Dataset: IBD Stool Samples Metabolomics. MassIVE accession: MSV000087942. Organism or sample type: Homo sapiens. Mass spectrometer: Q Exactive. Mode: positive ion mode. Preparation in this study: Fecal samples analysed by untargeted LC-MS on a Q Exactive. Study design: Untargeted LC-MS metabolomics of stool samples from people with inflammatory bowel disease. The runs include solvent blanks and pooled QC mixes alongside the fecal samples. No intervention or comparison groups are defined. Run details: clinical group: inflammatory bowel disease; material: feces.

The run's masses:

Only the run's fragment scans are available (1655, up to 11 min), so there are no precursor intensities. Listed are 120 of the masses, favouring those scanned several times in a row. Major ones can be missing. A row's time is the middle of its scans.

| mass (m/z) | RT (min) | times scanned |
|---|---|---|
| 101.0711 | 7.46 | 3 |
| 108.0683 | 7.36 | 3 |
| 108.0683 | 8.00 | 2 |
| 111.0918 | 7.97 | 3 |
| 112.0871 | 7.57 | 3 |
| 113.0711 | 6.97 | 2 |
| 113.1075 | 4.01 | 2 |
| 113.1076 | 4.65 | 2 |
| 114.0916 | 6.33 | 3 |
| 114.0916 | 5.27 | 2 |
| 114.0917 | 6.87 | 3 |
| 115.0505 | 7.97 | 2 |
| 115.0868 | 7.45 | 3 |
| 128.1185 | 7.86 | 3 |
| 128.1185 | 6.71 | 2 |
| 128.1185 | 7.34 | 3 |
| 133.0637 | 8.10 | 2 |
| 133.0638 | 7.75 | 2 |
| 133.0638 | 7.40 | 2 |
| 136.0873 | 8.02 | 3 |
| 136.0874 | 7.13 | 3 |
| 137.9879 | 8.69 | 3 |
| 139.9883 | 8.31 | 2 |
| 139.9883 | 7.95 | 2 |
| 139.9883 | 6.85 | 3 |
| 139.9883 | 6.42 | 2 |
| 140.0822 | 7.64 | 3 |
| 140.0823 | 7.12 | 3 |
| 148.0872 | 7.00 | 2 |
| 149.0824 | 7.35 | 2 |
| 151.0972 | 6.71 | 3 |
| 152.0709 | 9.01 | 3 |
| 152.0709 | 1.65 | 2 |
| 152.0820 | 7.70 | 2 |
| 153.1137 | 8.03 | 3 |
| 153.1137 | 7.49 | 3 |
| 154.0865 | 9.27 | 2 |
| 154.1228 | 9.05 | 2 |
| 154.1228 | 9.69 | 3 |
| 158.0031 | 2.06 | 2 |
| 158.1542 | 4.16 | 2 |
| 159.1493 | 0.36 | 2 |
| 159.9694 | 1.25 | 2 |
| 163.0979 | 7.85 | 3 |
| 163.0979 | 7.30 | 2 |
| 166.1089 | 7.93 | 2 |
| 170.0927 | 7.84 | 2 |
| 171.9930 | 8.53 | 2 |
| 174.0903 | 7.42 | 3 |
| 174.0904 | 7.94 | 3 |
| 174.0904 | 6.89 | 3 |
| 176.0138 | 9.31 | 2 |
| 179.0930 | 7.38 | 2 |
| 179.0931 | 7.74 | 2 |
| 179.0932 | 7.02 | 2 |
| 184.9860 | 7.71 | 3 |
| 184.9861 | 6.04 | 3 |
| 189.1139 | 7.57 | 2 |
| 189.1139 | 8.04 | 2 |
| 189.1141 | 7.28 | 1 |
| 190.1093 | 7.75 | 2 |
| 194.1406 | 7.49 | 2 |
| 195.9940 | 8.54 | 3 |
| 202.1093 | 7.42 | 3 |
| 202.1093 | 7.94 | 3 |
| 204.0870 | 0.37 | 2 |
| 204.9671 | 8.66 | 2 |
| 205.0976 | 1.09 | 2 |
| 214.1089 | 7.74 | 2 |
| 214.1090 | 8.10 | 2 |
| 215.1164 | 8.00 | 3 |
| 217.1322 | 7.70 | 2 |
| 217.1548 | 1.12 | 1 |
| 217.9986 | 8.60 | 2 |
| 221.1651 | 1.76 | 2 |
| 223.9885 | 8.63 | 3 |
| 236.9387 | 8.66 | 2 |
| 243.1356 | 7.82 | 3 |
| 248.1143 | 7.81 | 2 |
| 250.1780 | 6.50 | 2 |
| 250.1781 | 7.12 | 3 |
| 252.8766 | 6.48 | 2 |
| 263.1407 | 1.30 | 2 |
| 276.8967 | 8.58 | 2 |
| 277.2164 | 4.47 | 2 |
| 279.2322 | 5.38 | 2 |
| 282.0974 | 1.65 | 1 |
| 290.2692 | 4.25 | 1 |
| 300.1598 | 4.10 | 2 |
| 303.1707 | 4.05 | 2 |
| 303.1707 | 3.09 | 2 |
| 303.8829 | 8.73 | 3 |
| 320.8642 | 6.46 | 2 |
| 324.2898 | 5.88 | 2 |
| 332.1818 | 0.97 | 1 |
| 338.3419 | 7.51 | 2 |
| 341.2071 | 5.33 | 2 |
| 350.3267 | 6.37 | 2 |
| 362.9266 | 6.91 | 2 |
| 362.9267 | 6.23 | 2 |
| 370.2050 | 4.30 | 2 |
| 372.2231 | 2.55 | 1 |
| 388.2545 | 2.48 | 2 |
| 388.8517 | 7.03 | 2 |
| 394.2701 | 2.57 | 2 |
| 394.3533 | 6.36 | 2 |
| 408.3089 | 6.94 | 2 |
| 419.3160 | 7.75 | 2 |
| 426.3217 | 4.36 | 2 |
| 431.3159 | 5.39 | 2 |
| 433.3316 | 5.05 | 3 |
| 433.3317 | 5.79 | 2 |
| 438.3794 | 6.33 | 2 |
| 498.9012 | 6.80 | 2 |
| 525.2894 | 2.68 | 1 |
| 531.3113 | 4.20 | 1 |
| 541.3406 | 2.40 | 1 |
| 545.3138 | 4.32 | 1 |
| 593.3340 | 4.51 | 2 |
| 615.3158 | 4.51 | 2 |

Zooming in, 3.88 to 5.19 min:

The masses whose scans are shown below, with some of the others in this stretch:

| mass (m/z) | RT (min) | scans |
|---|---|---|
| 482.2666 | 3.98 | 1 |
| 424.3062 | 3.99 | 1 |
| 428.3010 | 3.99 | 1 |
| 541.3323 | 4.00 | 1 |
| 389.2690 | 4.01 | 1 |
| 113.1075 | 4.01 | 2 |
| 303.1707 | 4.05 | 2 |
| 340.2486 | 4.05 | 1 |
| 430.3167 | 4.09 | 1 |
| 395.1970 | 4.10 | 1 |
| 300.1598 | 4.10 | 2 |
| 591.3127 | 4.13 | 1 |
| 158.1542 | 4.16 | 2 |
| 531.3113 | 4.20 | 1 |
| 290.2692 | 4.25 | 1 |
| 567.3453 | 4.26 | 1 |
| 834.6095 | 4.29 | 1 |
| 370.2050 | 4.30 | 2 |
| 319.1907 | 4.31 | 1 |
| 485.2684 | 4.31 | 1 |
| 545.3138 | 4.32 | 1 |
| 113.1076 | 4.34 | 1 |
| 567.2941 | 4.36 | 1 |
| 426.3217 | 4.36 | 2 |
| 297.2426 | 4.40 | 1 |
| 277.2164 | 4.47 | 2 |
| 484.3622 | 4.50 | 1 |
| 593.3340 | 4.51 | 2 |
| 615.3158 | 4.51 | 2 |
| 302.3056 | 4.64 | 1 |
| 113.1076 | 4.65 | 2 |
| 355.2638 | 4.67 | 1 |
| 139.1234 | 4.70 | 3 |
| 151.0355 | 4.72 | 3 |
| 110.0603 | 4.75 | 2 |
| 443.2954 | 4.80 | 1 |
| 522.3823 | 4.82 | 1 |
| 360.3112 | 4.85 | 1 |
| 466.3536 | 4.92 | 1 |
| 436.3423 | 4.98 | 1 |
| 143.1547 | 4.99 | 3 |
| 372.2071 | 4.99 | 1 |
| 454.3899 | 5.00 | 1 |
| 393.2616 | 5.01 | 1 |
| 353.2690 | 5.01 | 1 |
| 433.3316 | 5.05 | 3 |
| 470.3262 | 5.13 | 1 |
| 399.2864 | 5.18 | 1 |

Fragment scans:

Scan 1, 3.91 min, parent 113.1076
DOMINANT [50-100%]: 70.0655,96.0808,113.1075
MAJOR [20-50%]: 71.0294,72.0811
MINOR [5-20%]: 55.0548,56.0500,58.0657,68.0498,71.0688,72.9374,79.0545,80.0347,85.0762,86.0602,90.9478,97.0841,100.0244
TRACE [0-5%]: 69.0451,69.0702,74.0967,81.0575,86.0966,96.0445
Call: Ion formula C6H13N2+; adduct and structure open. Estimated probability 1.00.
Annotated peaks: m/z 55.0548 C4H7+ (C2H6N2 lost); m/z 56.0500 C3H6N+ (C3H7N lost); m/z 58.0657 C3H8N+ (C3H5N lost); m/z 68.0498 C4H6N+ (C2H7N lost); m/z 69.0451 C3H5N2+ (C3H8 lost); m/z 69.0702 C5H9+ (CH4N2 lost); m/z 70.0655 C4H8N+ (C2H5N lost); m/z 72.0811 C4H10N+ (C2H3N lost); m/z 85.0762 C4H9N2+ (C2H4 lost); m/z 96.0808 C6H10N+ (NH3 lost); m/z 113.1075 C6H13N2+ precursor

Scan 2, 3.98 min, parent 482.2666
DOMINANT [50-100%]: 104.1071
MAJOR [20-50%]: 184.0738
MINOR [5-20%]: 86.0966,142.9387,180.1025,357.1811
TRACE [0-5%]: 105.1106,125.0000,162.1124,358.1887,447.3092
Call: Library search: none. Formula: undetermined. Fragments with one fitting formula: 104.1071 C5H14NO+, 86.0966 C5H12N+. Possible markers: 104.1071 (choline).

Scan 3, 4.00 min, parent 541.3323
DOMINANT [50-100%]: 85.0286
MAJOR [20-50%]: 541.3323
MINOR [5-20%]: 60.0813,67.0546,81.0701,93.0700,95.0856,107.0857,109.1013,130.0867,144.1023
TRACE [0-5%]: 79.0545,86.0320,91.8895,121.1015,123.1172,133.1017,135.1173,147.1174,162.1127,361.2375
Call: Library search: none. Formula: undetermined. Fragments with one fitting formula: 144.1023 C7H14NO2+, 130.0867 C6H12NO2+, 109.1013 C8H13+, 107.0857 C8H11+, 95.0856 C7H11+, 93.0700 C7H9+, 85.0286 C4H5O2+, 81.0701 C6H9+, 67.0546 C5H7+, 60.0813 C3H10N+. Possible markers: 85.0286 (the acylcarnitine marker).

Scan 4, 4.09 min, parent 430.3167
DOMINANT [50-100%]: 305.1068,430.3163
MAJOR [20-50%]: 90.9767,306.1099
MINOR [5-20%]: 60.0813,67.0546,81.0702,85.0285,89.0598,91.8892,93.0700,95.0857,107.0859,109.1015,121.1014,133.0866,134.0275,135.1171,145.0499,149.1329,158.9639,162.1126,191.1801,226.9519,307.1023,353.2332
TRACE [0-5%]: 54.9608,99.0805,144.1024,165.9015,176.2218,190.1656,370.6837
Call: Ion formula C23H44NO6+; adduct and structure open. This scan alone may not settle the call. Much of the strong signal is not assigned to this ion.

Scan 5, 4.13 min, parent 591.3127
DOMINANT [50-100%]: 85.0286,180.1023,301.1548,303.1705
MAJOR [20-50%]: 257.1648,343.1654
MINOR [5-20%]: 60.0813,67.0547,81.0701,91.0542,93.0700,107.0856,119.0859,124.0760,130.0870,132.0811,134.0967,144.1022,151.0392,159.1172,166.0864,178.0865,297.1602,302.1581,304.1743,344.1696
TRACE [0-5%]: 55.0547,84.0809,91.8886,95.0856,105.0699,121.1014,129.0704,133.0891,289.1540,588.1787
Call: Best ion formula, uncertain: C31H47N2O7S+. The call may need more than this one scan. Estimated probability 0.51.
Annotated peaks: m/z 55.0547 C4H7+; m/z 60.0813 C3H10N+; m/z 67.0547 C5H7+; m/z 81.0701 C6H9+; m/z 84.0809 C5H10N+; m/z 85.0286 C4H5O2+; m/z 91.0542 C7H7+; m/z 93.0700 C7H9+; m/z 95.0856 C7H11+; m/z 105.0699 C8H9+; m/z 107.0856 C8H11+; m/z 119.0859 C9H11+; m/z 121.1014 C9H13+; m/z 124.0760 C7H10NO+; m/z 129.0704 C10H9+; m/z 130.0870 C6H12NO2+; m/z 132.0811 C9H10N+; m/z 134.0967 C9H12N+; m/z 144.1022 C7H14NO2+; m/z 151.0392 C8H7O3+; m/z 159.1172 C12H15+; m/z 166.0864 C9H12NO2+; m/z 178.0865 C10H12NO2+; m/z 180.1023 C10H14NO2+; m/z 257.1648 C16H21N2O+; m/z 297.1602 C18H21N2O2+; m/z 301.1548 C17H21N2O3+; m/z 303.1705 C17H23N2O3+; m/z 343.1654 C19H23N2O4+

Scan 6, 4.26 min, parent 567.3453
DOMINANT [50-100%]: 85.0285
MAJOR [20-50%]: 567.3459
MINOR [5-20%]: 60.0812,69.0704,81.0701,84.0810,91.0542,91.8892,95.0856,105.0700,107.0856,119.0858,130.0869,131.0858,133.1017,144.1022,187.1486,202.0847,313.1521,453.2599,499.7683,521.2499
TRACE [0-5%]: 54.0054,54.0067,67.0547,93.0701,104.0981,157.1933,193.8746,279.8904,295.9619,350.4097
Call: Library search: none. Formula: undetermined. Fragments with one fitting formula: 144.1022 C7H14NO2+, 133.1017 C10H13+, 131.0858 C10H11+, 130.0869 C6H12NO2+, 119.0858 C9H11+, 107.0856 C8H11+, 105.0700 C8H9+, 95.0856 C7H11+, 91.0542 C7H7+, 85.0285 C4H5O2+, 84.0810 C5H10N+, 81.0701 C6H9+, 69.0704 C5H9+, 60.0812 C3H10N+. Possible markers: 85.0285 (the acylcarnitine marker).

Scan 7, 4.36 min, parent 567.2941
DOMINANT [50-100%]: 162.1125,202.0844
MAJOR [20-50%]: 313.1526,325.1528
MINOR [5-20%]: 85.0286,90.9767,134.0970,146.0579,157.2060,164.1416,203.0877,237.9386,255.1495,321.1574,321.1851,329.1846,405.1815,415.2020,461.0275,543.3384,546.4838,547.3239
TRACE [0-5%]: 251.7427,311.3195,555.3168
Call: Best ion formula, uncertain: C32H40N4NaO4+. This ion alone may not settle the call. Estimated probability 0.70.
Annotated peaks: m/z 85.0286 C4H5O2+; m/z 134.0970 C9H12N+; m/z 146.0579 C7H9NNaO+; m/z 162.1125 C7H16NO3+; m/z 164.1416 C9H19NNa+; m/z 202.0844 C10H13NNaO2+; m/z 255.1495 C16H19N2O+; m/z 313.1526 C16H22N2NaO3+; m/z 321.1574 C18H22N2NaO2+; m/z 321.1851 C22H25O2+; m/z 325.1528 C17H22N2NaO3+; m/z 329.1846 C17H26N2NaO3+; m/z 405.1815 C24H25N2O4+ (C8H15N2Na lost); m/z 415.2020 C26H27N2O3+ (C6H13N2NaO lost)

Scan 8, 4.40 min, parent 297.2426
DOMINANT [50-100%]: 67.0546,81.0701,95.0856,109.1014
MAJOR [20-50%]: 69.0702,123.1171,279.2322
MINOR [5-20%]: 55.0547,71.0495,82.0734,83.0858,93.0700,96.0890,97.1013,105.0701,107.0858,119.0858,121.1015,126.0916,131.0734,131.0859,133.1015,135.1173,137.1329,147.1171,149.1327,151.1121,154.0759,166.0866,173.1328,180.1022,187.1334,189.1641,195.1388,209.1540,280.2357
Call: A weak lead: FA 18:1;O2, C18H34O4, [M+H-H2O]+. Estimated probability 0.54.
Annotated peaks: m/z 55.0547 C4H7+; m/z 67.0546 C5H7+; m/z 69.0702 C5H9+; m/z 71.0495 C4H7O+; m/z 81.0701 C6H9+; m/z 83.0858 C6H11+; m/z 93.0700 C7H9+; m/z 95.0856 C7H11+; m/z 97.1013 C7H13+; m/z 105.0701 C8H9+; m/z 107.0858 C8H11+ (C10H22O3 lost); m/z 109.1014 C8H13+ (C10H20O3 lost); m/z 119.0858 C9H11+; m/z 121.1015 C9H13+ (C9H20O3 lost); m/z 123.1171 C9H15+ (C9H18O3 lost); m/z 131.0859 C10H11+; m/z 133.1015 C10H13+; m/z 135.1173 C10H15+ (C8H18O3 lost); m/z 137.1329 C10H17+ (C8H16O3 lost); m/z 147.1171 C11H15+; m/z 149.1327 C11H17+ (C7H16O3 lost); m/z 151.1121 C10H15O+ (C8H18O2 lost); m/z 187.1334 C10H19O3+ (C8H14 lost); m/z 195.1388 C12H19O2+ (C6H14O lost); m/z 209.1540 C13H21O2+ (C5H12O lost); m/z 279.2322 C18H31O2+ (H2O lost)

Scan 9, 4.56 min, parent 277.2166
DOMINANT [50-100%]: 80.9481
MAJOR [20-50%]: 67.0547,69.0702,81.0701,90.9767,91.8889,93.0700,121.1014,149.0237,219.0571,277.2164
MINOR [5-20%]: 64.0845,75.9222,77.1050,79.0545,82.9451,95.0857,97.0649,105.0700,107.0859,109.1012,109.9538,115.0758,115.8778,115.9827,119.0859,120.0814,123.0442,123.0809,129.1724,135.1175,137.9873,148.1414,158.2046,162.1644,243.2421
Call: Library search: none. Formula: undetermined. Fragments with one fitting formula: 135.1175 C10H15+, 123.0809 C8H11O+, 123.0442 C7H7O2+, 121.1014 C9H13+, 119.0859 C9H11+, 115.0758 C6H11O2+, 109.1012 C8H13+, 107.0859 C8H11+, 105.0700 C8H9+, 97.0649 C6H9O+, 95.0857 C7H11+, 93.0700 C7H9+, 81.0701 C6H9+, 79.0545 C6H7+, 69.0702 C5H9+, 67.0547 C5H7+.

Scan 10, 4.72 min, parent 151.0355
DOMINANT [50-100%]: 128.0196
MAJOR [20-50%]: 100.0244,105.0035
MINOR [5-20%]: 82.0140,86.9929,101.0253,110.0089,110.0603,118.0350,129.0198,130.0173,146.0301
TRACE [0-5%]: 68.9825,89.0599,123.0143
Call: Reads as magnesium adduct ion (MgC5H7N2O2+). Estimated probability 0.79.

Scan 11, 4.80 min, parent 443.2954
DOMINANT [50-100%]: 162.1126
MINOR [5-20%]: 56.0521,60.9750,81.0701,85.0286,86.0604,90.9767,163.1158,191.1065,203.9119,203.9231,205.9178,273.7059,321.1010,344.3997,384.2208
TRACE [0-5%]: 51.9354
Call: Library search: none. Formula: undetermined. Fragments with one fitting formula: 162.1126 C7H16NO3+, 86.0604 C4H8NO+, 85.0286 C4H5O2+, 81.0701 C6H9+.

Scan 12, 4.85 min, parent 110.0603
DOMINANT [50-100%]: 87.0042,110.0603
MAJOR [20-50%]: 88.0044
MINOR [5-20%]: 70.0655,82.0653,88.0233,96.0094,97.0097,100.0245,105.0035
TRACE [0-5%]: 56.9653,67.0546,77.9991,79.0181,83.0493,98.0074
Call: Best ion formula, uncertain: C6H8NO+. The call may need more than this one scan. Much of the strong signal is not assigned to this ion.

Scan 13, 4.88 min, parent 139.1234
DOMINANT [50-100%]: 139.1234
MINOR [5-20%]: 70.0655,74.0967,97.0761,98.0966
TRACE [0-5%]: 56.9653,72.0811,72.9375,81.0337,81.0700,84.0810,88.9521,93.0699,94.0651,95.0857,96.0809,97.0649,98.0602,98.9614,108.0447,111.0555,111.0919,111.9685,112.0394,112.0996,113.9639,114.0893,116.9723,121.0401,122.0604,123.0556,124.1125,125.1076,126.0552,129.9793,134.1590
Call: Best ion formula, uncertain: C8H15N2+. This scan alone may not settle the call. Estimated probability 0.86.
Annotated peaks: m/z 70.0655 C4H8N+ (C4H7N lost); m/z 72.0811 C4H10N+ (C4H5N lost); m/z 74.0967 C4H12N+ (C4H3N lost); m/z 81.0700 C6H9+ (C2H6N2 lost); m/z 84.0810 C5H10N+ (C3H5N lost); m/z 93.0699 C7H9+ (CH6N2 lost); m/z 94.0651 C6H8N+ (C2H7N lost); m/z 95.0857 C7H11+ (CH4N2 lost); m/z 96.0809 C6H10N+ (C2H5N lost); m/z 97.0761 C5H9N2+ (C3H6 lost); m/z 98.0966 C6H12N+ (C2H3N lost); m/z 111.0919 C6H11N2+ (C2H4 lost); m/z 125.1076 C7H13N2+ (CH2 lost); m/z 139.1234 C8H15N2+ precursor

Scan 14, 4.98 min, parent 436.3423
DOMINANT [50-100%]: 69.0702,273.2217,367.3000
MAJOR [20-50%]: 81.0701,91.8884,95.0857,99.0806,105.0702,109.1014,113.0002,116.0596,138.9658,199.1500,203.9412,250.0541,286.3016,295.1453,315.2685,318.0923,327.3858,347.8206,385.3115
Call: Ion formula C26H46NO4+; adduct and structure open.

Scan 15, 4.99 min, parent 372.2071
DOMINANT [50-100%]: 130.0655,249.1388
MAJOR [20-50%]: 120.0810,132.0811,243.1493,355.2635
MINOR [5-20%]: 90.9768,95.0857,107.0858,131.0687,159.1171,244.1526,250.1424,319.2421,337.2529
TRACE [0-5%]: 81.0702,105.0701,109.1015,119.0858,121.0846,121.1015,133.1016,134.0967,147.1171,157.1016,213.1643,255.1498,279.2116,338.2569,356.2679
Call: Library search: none. Candidate ion formulas, none certain: C24H26N3O+ 0.45. Fragments with one fitting formula: 159.1171 C12H15+, 132.0811 C9H10N+, 130.0655 C9H8N+, 120.0810 C8H10N+, 107.0858 C8H11+, 95.0857 C7H11+. Possible markers: 130.0655 (indole methylene), 120.0810 (phenylalanine immonium).

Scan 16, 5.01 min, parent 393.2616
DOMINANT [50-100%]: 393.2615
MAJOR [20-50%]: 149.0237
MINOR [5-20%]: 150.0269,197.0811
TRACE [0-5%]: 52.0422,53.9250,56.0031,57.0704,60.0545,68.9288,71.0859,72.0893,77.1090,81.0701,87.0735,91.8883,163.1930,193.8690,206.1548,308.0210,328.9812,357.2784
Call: Ion formula C21H38NaO5+; adduct and structure open. This scan alone may not settle the call.

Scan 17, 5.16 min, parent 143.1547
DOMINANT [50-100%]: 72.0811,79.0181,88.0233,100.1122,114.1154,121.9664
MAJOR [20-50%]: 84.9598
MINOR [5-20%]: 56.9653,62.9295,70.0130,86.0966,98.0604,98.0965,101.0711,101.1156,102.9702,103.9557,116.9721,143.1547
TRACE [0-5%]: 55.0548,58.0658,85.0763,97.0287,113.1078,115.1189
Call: Ion formula C8H19N2+; adduct and structure open. Much of the strong signal is not assigned to this ion.

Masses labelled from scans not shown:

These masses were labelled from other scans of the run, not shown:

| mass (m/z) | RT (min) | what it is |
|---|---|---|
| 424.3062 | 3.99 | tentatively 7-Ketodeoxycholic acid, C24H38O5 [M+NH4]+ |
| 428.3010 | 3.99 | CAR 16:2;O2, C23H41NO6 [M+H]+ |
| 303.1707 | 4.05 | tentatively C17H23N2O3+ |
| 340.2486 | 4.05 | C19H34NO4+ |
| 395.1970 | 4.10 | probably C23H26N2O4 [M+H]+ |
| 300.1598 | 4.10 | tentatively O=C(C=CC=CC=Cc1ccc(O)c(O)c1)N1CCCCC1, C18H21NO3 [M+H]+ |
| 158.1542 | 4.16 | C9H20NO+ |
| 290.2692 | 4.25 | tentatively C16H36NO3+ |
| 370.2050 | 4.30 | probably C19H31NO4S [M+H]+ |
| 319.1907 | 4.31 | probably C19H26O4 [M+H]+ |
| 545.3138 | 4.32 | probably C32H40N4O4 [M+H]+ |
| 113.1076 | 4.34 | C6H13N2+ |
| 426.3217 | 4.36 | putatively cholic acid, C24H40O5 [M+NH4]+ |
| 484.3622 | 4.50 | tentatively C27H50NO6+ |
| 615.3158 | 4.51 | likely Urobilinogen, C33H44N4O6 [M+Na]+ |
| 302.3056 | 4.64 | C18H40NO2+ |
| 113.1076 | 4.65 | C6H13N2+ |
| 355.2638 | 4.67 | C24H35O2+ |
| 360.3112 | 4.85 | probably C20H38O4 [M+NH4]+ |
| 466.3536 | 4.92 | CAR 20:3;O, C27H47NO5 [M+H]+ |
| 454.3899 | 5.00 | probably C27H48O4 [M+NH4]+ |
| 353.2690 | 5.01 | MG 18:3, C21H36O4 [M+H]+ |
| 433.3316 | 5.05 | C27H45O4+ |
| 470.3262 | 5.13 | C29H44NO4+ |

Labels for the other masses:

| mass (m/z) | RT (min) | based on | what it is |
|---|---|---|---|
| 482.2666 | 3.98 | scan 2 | unlabelled |
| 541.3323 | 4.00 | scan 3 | unlabelled |
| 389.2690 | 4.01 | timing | probably [M+H-H2O]+ of the molecule that gives 424.3062 (tentatively 7-Ketodeoxycholic acid) |
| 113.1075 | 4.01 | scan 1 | C6H13N2+ |
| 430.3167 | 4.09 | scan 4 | probably C23H44NO6+ (the spectrum may be mixed) |
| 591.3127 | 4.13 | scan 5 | tentatively C31H47N2O7S+ |
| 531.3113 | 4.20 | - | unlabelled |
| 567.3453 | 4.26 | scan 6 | unlabelled |
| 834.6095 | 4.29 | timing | probably [2M+NH4]+ of the molecule that gives 426.3217 (putatively cholic acid) |
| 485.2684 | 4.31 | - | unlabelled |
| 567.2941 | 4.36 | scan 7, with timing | probably [M+Na]+ of the molecule that gives 545.3138 (C32H40N4O4) |
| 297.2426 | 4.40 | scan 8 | tentatively FA 18:1;O2, C18H34O4 [M+H-H2O]+ |
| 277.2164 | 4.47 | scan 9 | unlabelled |
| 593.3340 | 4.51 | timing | probably [M+H]+ of the molecule that gives 615.3158 (likely Urobilinogen) |
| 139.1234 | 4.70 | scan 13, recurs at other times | tentatively C8H15N2+ (perhaps background, or a peak's tail) |
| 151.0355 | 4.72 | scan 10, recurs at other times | probably a magnesium adduct ion (perhaps background, or a peak's tail) |
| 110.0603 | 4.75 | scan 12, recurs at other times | tentatively C6H8NO+ (the spectrum may be mixed) (perhaps background, or a peak's tail) |
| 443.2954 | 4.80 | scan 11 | unlabelled |
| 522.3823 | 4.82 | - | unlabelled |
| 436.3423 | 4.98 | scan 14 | probably C26H46NO4+ |
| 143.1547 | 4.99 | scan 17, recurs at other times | probably C8H19N2+ (the spectrum may be mixed) (perhaps background, or a peak's tail) |
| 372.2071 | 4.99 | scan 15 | unlabelled |
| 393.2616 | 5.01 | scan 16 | probably C21H38NaO5+ |
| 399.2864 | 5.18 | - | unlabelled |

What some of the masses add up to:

- At 3.99 min, 2 masses probably come from one molecule, tentatively 7-Ketodeoxycholic acid (C24H38O5): 424.3062 [M+NH4]+ and 389.2690 [M+H-H2O]+.
- At 4.32 min, 2 masses probably come from one molecule, C32H40N4O4: 545.3138 [M+H]+ and 567.2941 [M+Na]+.
- At 4.36 min, 2 masses probably come from one molecule, putatively cholic acid (C24H40O5): 426.3217 [M+NH4]+ and 834.6095 [2M+NH4]+.
- At 4.51 min, 2 masses probably come from one molecule, likely Urobilinogen (C33H44N4O6): 615.3158 [M+Na]+ and 593.3340 [M+H]+.